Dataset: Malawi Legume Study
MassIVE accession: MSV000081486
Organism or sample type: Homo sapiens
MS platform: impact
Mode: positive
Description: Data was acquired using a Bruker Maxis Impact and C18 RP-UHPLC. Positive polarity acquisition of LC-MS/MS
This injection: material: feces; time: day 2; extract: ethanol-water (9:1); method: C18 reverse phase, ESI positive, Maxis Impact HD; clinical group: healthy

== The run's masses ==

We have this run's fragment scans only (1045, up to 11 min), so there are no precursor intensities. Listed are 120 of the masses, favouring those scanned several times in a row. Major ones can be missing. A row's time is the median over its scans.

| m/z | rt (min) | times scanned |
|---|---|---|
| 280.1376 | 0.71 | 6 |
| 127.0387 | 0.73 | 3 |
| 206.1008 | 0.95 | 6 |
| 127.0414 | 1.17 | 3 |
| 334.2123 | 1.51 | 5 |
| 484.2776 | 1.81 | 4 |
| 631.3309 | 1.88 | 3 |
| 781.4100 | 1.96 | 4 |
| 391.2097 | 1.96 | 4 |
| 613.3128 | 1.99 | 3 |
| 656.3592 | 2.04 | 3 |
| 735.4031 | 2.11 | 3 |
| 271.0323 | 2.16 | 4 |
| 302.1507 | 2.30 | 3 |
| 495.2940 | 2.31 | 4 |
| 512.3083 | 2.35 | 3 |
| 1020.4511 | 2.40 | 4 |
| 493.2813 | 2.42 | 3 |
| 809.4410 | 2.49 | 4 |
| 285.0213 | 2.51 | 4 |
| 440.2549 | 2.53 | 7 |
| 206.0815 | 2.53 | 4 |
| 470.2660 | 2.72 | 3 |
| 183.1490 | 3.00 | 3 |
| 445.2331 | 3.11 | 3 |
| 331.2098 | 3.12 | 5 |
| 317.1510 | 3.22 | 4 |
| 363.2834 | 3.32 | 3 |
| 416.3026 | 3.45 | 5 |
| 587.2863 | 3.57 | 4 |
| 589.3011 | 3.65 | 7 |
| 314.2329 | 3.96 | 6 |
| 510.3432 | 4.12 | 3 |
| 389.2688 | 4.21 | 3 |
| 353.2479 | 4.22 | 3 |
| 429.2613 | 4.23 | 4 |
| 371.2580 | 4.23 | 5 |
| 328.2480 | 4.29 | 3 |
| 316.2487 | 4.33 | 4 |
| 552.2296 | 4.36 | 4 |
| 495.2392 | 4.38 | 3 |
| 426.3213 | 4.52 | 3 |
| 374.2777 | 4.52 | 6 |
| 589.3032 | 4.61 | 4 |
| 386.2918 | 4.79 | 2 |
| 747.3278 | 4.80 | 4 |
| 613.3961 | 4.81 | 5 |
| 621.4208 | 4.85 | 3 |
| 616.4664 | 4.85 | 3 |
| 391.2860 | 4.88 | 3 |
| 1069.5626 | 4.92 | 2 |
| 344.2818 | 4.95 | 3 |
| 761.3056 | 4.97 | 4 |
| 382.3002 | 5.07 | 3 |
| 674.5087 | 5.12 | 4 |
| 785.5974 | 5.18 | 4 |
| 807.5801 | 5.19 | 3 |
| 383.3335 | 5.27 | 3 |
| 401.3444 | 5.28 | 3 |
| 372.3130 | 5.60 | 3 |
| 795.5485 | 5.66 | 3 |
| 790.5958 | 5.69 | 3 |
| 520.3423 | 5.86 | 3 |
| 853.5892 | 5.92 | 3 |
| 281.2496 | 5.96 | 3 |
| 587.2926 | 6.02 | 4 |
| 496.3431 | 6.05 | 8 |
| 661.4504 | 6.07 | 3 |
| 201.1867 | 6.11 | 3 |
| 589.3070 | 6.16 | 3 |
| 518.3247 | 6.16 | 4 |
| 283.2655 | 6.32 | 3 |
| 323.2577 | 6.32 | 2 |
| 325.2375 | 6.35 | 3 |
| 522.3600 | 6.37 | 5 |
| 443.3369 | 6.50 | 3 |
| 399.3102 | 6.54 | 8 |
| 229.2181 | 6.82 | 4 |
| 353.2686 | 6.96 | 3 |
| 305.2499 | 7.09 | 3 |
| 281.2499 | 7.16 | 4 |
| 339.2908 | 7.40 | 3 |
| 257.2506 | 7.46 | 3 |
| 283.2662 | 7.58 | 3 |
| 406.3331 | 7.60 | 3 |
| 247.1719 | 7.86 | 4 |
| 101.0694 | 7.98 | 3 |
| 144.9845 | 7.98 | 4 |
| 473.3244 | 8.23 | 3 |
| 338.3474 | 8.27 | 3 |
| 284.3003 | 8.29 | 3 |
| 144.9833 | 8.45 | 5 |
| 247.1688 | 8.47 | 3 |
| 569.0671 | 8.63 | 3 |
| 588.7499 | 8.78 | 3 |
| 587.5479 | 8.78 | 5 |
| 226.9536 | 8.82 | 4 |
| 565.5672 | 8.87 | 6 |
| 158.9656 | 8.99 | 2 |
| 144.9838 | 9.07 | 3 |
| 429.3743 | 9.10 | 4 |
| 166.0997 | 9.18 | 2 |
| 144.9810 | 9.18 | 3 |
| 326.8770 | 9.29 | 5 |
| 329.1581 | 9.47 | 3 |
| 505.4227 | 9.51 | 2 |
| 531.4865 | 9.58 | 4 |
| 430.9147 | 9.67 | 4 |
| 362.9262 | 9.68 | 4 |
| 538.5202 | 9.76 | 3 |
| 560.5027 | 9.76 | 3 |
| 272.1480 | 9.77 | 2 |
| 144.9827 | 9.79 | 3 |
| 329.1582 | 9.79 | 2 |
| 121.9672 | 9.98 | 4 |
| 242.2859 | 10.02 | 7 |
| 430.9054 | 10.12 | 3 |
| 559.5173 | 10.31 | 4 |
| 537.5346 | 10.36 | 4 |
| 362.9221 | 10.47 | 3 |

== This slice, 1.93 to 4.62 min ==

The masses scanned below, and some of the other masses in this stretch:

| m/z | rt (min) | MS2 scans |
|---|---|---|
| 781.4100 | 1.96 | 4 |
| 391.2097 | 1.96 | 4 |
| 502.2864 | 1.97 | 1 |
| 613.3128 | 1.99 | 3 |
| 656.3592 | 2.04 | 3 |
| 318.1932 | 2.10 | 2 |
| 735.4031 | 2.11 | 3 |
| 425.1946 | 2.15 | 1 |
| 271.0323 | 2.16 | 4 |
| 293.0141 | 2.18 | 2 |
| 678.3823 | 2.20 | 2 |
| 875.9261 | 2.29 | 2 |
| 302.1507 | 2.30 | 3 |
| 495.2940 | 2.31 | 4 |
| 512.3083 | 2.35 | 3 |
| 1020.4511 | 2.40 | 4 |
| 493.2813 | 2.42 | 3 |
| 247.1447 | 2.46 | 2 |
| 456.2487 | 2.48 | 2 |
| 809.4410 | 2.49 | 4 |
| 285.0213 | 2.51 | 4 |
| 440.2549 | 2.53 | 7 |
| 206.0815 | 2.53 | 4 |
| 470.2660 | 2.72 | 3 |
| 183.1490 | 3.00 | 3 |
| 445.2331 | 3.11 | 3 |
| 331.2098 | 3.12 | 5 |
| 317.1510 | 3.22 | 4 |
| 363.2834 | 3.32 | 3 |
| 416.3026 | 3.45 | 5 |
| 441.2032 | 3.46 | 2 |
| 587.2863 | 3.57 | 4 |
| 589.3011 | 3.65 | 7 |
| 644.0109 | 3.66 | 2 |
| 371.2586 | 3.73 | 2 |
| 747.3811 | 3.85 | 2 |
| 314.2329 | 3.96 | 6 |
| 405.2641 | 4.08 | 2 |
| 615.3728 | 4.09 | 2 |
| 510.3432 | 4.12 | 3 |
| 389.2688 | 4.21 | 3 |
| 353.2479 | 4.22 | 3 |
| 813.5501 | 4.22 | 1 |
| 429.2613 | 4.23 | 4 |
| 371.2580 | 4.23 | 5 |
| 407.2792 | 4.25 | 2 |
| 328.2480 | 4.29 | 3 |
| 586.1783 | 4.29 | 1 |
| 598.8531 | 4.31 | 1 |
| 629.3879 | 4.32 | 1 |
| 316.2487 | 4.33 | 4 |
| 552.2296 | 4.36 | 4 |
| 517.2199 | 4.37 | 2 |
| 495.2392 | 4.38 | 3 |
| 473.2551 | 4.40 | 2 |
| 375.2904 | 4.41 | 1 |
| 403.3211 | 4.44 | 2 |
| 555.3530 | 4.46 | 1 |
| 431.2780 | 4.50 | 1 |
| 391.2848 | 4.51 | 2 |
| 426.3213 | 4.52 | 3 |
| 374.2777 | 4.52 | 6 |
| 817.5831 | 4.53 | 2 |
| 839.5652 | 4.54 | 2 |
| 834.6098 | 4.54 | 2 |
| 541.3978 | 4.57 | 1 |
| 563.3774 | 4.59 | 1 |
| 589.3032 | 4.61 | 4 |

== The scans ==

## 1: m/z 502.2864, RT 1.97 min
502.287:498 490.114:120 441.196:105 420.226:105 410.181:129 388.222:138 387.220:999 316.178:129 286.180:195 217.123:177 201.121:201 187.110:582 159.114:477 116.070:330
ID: C22H40N5O8+; most likely C22H39N5O8 as [M+H]+. No structure assigned. Class: Carboxylic acids and derivatives. A better scan would help confirm this.
Annotated peaks:
116.070 C5H10NO2+
159.114 C7H15N2O2+
217.123 C14H17O2+
316.178 C15H26NO6+
420.226 C20H30N5O5+
502.287 precursor
Ranked candidates for C22H39N5O8 [M+H]+:
CC(C)C(NC(=O)C(N)CO)C(=O)NC(C(=O)NC(C(=O)N1CCCC1C(=O)O)C(C)O)C(C)C (27%)
none of these (73%)

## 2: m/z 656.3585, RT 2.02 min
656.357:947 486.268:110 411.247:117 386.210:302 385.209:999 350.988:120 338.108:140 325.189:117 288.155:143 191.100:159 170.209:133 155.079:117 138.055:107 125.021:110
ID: No annotation.

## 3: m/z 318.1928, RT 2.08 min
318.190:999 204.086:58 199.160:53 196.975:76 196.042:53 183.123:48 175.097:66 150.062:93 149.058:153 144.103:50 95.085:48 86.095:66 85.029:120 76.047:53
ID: Lipid: CAR 8:1;O2 (C15H27NO6, [M+H]+).
Annotated peaks:
85.029 C4H5O2+
95.085 C7H11+
144.103 C7H14NO2+
175.097 C8H15O4+
204.086 C8H14NO5+
318.190 precursor

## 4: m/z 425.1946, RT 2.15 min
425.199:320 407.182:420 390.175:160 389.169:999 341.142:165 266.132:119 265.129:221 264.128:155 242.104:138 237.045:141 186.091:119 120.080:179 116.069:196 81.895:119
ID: Ion formula probably C21H25N6O4+. A better scan would help confirm this.
Annotated peaks:
120.080 C8H10N+
186.091 C12H12NO+
242.104 C12H12N5O+
265.129 C12H17N4O3+
407.182 C21H23N6O3+ (H2O lost)

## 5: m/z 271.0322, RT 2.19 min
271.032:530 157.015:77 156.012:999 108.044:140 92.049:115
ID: Level 2: sulfamethizole | C9H10N4O2S2 | [M+H]+ | Cc1nnc(NS(=O)(=O)c2ccc(N)cc2)s1.
Annotated peaks:
92.049 C6H6N+ from *c1ccc(N)cc1
108.044 C6H6NO+
156.012 C6H6NO2S+ from *S(=O)(=O)c1ccc(N)cc1
271.032 precursor

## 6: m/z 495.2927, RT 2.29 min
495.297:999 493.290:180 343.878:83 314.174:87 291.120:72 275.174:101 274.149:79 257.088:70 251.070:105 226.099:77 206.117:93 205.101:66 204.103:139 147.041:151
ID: C28H39N4O4+; most likely C28H38N4O4 as [M+H]+. No structure assigned. A better scan would help confirm this.
Annotated peaks:
147.041 C4H7N2O4+
204.103 C12H14NO2+
205.101 C16H13+
206.117 C12H16NO2+
251.070 C16H11O3+
275.174 C16H23N2O2+
314.174 C19H24NO3+
Ranked candidates for C28H38N4O4 [M+H]+:
O=C1CC(c2ccc(O)cc2)NCCCNCCCCN(C(=O)C=Cc2ccc(O)cc2)CCCN1 (20%)
none of these (80%)

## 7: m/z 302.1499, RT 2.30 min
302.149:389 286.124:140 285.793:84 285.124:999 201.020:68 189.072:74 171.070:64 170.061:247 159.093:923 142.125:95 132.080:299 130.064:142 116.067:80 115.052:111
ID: [M+H]+ of C16H19N3O3; probably trp-pro, NC(Cc1c[nH]c2ccccc12)C(=O)N1CCCC1C(=O)O or a near isomer. Class: Carboxylic acids and derivatives.
Annotated peaks:
130.064 C9H8N+
132.080 C9H10N+
170.061 C11H8NO+
285.124 C16H17N2O3+ (NH3 lost)
302.149 precursor
Ranked candidates for C16H19N3O3 [M+H]+:
trp-pro, NC(Cc1c[nH]c2ccccc12)C(=O)N1CCCC1C(=O)O (45%)
NC(Cc1cc2ccccc2[nH]1)C(=O)N1CCCC1C(=O)O (3%)
none of these (52%)

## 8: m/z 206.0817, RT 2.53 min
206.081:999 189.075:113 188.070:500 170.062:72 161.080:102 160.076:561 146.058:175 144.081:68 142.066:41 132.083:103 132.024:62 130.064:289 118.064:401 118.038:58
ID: Neutral formula C11H11NO3 ([M+H]+); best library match Indolelactic acid, SMILES O=C(O)C(O)Cc1c[nH]c2ccccc12. Belongs to Organoheterocyclic compounds / Indoles and derivatives.
Annotated peaks:
118.064 C8H8N+ from *c1c[nH]c2ccccc12
142.066 C10H8N+ (CH2O2 + H2O lost)
144.081 C10H10N+ (CH2O3 lost)
160.076 C10H10NO+ (CH2O2 lost)
188.070 C11H10NO2+ (H2O lost)
206.081 precursor

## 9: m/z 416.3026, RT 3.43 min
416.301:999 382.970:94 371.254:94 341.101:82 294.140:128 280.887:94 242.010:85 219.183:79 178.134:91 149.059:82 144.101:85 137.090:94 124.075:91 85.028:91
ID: [M+H]+ of CAR 15:1;O2, C22H41NO6 (rule-based lipid annotation).
Annotated peaks:
85.028 C4H5O2+
124.075 C7H10NO+
144.101 C7H14NO2+
149.059 C9H9O2+
416.301 precursor

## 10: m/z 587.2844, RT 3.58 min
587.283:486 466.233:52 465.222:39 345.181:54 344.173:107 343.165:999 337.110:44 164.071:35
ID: C33H39N4O6+; most likely C33H38N4O6 as [M+H]+. No structure assigned. Class: Tetrapyrroles and derivatives.
Annotated peaks:
343.165 C19H23N2O4+
345.181 C19H25N2O4+
466.233 C26H32N3O5+
587.283 precursor
Ranked candidates for C33H38N4O6 [M+H]+:
C=CC1=C(C)C(Cc2[nH]c(C=C3N=C(CC4NC(=O)C(C)=C4C=C)C(C)=C3CCC(=O)O)c(CCC(=O)O)c2C)NC1=O (in silico) (13%)
none of these (87%)

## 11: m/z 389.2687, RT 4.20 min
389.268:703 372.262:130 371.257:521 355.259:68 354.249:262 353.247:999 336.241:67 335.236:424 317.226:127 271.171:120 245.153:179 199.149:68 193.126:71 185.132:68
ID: The ion is C24H37O4+. Class: Steroids and steroid derivatives.
Annotated peaks:
185.132 C14H17+
199.149 C15H19+
245.153 C16H21O2+
271.171 C18H23O2+
317.226 C24H29+
335.236 C24H31O+ (3 H2O lost)
353.247 C24H33O2+ (2 H2O lost)
371.257 C24H35O3+ (H2O lost)
389.268 precursor

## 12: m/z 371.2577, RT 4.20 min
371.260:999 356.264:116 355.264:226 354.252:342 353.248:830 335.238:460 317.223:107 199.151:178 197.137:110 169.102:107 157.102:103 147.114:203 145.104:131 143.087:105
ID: The ion is C24H35O3+.
Annotated peaks:
143.087 C11H11+
157.102 C12H13+
169.102 C13H13+
335.238 C24H31O+ (2 H2O lost)
353.248 C24H33O2+ (H2O lost)
371.260 precursor

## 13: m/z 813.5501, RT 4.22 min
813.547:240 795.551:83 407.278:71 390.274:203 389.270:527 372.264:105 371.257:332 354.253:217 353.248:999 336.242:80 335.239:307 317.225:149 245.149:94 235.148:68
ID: The ion is C48H77O10+. Class: Steroids and steroid derivatives.
Annotated peaks:
235.148 C18H19+
317.225 C24H29+
335.239 C24H31O+
353.248 C24H33O2+
371.257 C24H35O3+
389.270 C24H37O4+
407.278 C24H39O5+
813.547 precursor

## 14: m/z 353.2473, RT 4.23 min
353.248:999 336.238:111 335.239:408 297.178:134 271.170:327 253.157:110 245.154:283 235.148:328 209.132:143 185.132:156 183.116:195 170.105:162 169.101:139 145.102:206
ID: The ion is C24H33O2+. Class: Steroids and steroid derivatives. Possibly formed in the source.
Annotated peaks:
145.102 C11H13+
169.101 C13H13+
183.116 C14H15+
185.132 C14H17+
209.132 C16H17+
235.148 C18H19+
245.154 C16H21O2+
253.157 C18H21O+
271.170 C18H23O2+ (C6H10 lost)
335.239 C24H31O+ (H2O lost)
353.248 precursor

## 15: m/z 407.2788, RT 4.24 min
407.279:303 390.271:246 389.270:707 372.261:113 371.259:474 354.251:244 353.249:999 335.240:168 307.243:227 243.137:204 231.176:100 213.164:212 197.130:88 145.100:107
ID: [M+H]+ of C24H38O5. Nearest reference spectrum 3-alpha-7-beta-12-keto, CC(CCC(=O)O)C1CCC2C3C(O)CC4CC(O)CCC4(C)C3CC(=O)C12C; the fit is partial, so an isomer is as likely.
Annotated peaks:
213.164 C16H21+
231.176 C16H23O+
307.243 C23H31+
335.240 C24H31O+
353.249 C24H33O2+ (3 H2O lost)
371.259 C24H35O3+ (2 H2O lost)
389.270 C24H37O4+ (H2O lost)
407.279 precursor

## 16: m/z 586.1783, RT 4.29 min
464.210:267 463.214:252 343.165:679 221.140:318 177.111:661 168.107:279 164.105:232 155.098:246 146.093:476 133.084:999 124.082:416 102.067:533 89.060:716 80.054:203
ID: Small ions: 89.060 C4H9O2+. Commonly read as 89.060 (polyethylene glycol unit), though other structures fit.

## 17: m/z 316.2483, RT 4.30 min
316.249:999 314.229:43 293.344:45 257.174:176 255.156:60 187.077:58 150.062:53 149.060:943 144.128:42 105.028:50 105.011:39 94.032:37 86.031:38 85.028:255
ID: Ion formula probably C17H34NO4+. Class: Fatty Acyls.
Annotated peaks:
85.028 C4H5O2+
149.060 C9H9O2+
257.174 C14H25O4+ (C3H9N lost)
316.249 precursor

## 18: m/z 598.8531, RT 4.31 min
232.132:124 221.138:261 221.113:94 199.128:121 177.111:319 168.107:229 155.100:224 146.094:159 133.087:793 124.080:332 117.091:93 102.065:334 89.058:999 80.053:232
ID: Small ions: 102.065 C3H8N3O+.

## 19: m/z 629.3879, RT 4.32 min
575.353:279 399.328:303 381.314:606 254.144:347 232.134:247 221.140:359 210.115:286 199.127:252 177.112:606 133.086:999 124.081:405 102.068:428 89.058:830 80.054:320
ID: Ion formula probably C33H57O11+. A better scan would help confirm this.

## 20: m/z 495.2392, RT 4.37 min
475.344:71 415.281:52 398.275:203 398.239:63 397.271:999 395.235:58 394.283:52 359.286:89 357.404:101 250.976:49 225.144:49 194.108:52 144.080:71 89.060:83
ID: C24H40NaO7S+; most likely C24H40O7S as [M+Na]+. No structure assigned.
Annotated peaks:
397.271 C24H38NaO3+ (H2O4S lost)
415.281 C24H40NaO4+ (SO3 lost)
Ranked candidates for C24H40O7S [M+Na]+:
CC(CCC(=O)O)C1CCC2C3CCC4CC(OS(=O)(=O)O)CCC4(C)C3CC(O)C12C (23%)
deoxycholic acid 12-sulfate, CC(CCC(=O)O)C1CCC2C3CCC4CC(O)CCC4(C)C3CC(OS(=O)(=O)O)C12C (6%)
Chenodeoxycholic acid sulfate, CC(CCC(=O)O)C1CCC2C3C(OS(=O)(=O)O)CC4CC(O)CCC4(C)C3CCC12C (5%)
none of these (66%)

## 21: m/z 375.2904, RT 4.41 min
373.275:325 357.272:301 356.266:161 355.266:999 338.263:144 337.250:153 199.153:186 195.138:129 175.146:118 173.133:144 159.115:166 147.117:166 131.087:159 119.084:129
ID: The ion is C24H39O3+.

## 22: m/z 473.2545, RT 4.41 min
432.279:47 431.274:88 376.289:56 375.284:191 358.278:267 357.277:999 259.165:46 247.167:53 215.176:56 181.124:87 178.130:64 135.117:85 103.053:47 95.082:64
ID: Comes out with scan 20, and the two masses fit one molecule, C24H40O7S, as [M+Na]+ there and [M+H]+ here. So this ion is probably C24H41O7S+.

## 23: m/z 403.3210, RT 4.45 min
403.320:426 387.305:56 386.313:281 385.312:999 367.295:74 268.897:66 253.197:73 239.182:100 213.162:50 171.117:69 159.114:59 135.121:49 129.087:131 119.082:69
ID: The ion is C26H43O3+. A better scan would help confirm this.
Annotated peaks:
171.117 C13H15+
385.312 C26H41O2+ (H2O lost)
403.320 precursor

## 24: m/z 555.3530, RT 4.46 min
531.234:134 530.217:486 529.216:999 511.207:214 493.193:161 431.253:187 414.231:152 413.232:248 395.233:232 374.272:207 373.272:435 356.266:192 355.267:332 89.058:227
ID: Ion formula probably C30H51O9+. A better scan would help confirm this. Much of the strong signal is not assigned to this ion.

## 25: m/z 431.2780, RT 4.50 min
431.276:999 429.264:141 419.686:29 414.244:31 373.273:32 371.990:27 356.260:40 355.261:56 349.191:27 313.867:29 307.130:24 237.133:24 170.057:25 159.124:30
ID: Ion formula probably C24H40NaO5+. A better scan would help confirm this.

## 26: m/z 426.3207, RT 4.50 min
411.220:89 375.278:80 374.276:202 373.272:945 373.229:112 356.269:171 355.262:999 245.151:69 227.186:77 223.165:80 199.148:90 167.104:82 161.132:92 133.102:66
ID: Formula C24H40O5, ion [M+NH4]+. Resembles cholic acid (CC(CCC(=O)O)C1CCC2C3C(O)CC4CC(O)CCC4(C)C3CC(O)C12C) but not peak for peak; possibly an isomer.
Annotated peaks:
133.102 C10H13+
161.132 C12H17+
199.148 C15H19+
355.262 C24H35O2+
373.272 C24H37O3+ (2 H2O + NH3 lost)

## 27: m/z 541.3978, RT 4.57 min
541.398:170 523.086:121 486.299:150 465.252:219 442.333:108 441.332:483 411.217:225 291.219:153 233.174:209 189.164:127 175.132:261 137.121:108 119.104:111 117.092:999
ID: The ion is C27H57O10+. A better scan would help confirm this.

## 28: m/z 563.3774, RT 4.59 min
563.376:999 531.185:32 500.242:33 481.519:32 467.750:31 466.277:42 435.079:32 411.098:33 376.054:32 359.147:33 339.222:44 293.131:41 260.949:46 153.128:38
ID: Ion formula probably C27H56NaO10+. This ion alone may not settle the call.

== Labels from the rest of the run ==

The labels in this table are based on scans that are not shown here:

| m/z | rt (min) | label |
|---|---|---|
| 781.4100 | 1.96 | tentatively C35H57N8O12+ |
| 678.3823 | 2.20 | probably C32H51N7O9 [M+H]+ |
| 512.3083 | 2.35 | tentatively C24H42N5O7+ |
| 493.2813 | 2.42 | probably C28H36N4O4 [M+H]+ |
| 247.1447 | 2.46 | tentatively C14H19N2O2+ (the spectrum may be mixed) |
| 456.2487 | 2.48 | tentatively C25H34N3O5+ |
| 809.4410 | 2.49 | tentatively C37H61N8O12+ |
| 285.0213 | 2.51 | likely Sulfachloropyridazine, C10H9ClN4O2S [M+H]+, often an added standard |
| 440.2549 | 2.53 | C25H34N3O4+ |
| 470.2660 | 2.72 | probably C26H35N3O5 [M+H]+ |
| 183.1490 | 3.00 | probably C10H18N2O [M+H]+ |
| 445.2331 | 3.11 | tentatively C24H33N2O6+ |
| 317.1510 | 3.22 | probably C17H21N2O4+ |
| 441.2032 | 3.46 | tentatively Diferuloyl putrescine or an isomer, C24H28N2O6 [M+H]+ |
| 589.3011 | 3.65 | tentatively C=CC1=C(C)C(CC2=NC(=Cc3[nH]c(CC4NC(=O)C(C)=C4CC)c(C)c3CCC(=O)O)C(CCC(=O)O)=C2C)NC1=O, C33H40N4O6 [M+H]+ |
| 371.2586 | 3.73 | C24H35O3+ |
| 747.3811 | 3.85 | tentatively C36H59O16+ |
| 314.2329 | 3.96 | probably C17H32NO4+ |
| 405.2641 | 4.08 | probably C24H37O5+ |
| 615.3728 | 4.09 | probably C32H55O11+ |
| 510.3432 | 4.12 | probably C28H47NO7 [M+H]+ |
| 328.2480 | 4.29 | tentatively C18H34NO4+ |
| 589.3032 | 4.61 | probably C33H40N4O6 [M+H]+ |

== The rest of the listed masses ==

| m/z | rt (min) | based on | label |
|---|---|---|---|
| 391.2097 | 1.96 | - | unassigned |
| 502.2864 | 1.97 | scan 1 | probably C22H39N5O8 [M+H]+ |
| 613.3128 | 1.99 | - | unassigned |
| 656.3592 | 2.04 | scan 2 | unassigned |
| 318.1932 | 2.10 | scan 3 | CAR 8:1;O2, C15H27NO6 [M+H]+ |
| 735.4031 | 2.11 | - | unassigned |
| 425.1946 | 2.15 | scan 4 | tentatively C21H25N6O4+ |
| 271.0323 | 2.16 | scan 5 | putatively sulfamethizole, C9H10N4O2S2 [M+H]+, often an added standard |
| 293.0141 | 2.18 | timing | probably [M+Na]+ of the molecule that gives 271.0323 (putatively sulfamethizole), often an added standard |
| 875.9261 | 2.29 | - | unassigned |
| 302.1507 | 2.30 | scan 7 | likely trp-pro or an isomer, C16H19N3O3 [M+H]+ |
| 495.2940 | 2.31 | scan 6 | probably C28H38N4O4 [M+H]+ |
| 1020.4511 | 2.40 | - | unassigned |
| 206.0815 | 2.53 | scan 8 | putatively Indolelactic acid, C11H11NO3 [M+H]+ |
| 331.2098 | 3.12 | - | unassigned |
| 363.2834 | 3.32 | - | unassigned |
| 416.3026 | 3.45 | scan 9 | CAR 15:1;O2, C22H41NO6 [M+H]+ |
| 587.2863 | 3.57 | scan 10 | probably C33H38N4O6 [M+H]+ |
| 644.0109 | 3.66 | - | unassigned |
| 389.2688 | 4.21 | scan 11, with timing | probably [M+H-H2O]+ of the molecule that gives 407.2792 (tentatively 3-alpha-7-beta-12-keto or an isomer) |
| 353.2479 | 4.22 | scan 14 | C24H33O2+ |
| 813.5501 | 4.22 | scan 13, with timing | probably [2M+H]+ of the molecule that gives 407.2792 (tentatively 3-alpha-7-beta-12-keto or an isomer) |
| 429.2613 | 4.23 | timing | probably [M+Na]+ of the molecule that gives 407.2792 (tentatively 3-alpha-7-beta-12-keto or an isomer) |
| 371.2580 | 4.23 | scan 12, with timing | probably [M+H-2H2O]+ of the molecule that gives 407.2792 (tentatively 3-alpha-7-beta-12-keto or an isomer) |
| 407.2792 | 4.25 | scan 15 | tentatively 3-alpha-7-beta-12-keto or an isomer, C24H38O5 [M+H]+ |
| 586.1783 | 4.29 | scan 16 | unassigned |
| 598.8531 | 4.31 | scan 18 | unassigned |
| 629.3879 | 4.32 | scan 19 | tentatively C33H57O11+ |
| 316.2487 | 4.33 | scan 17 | tentatively C17H34NO4+ |
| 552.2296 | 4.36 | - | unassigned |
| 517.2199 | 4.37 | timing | probably [M+2Na-H]+ of the molecule that gives 495.2392 (C24H40O7S) |
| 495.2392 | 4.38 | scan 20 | probably C24H40O7S [M+Na]+ |
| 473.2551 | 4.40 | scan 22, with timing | probably [M+H]+ of the molecule that gives 495.2392 (C24H40O7S) |
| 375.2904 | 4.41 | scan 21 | probably C24H39O3+ |
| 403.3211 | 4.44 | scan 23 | probably C26H43O3+ |
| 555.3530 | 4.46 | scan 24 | tentatively C30H51O9+ (the spectrum may be mixed) |
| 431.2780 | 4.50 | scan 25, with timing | probably [M+Na]+ of the molecule that gives 426.3213 (tentatively cholic acid or an isomer) |
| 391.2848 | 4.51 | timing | probably [M+H-H2O]+ of the molecule that gives 426.3213 (tentatively cholic acid or an isomer) |
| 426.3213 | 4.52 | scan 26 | tentatively cholic acid or an isomer, C24H40O5 [M+NH4]+ |
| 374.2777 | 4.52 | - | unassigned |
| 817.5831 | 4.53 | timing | probably [2M+H]+ of the molecule that gives 426.3213 (tentatively cholic acid or an isomer) |
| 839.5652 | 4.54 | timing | probably [2M+Na]+ of the molecule that gives 426.3213 (tentatively cholic acid or an isomer) |
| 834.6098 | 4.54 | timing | probably [2M+NH4]+ of the molecule that gives 426.3213 (tentatively cholic acid or an isomer) |
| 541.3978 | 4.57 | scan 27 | probably C27H57O10+ |
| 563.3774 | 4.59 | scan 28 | tentatively C27H56NaO10+ |

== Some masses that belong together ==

- At 2.16 min, 2 masses probably come from one molecule, putatively sulfamethizole (C9H10N4O2S2), often an added standard: 271.0323 [M+H]+ and 293.0141 [M+Na]+.
- At 4.25 min, 5 masses probably come from one molecule, tentatively 3-alpha-7-beta-12-keto or an isomer (C24H38O5): 407.2792 [M+H]+, 429.2613 [M+Na]+, 389.2688 [M+H-H2O]+, 371.2580 [M+H-2H2O]+ and 813.5501 [2M+H]+.
- At 4.38 min, 3 masses probably come from one molecule, C24H40O7S: 495.2392 [M+Na]+, 473.2551 [M+H]+ and 517.2199 [M+2Na-H]+.
- At 4.52 min, 6 masses probably come from one molecule, tentatively cholic acid or an isomer (C24H40O5): 426.3213 [M+NH4]+, 431.2780 [M+Na]+, 391.2848 [M+H-H2O]+, 817.5831 [2M+H]+, 839.5652 [2M+Na]+ and 834.6098 [2M+NH4]+.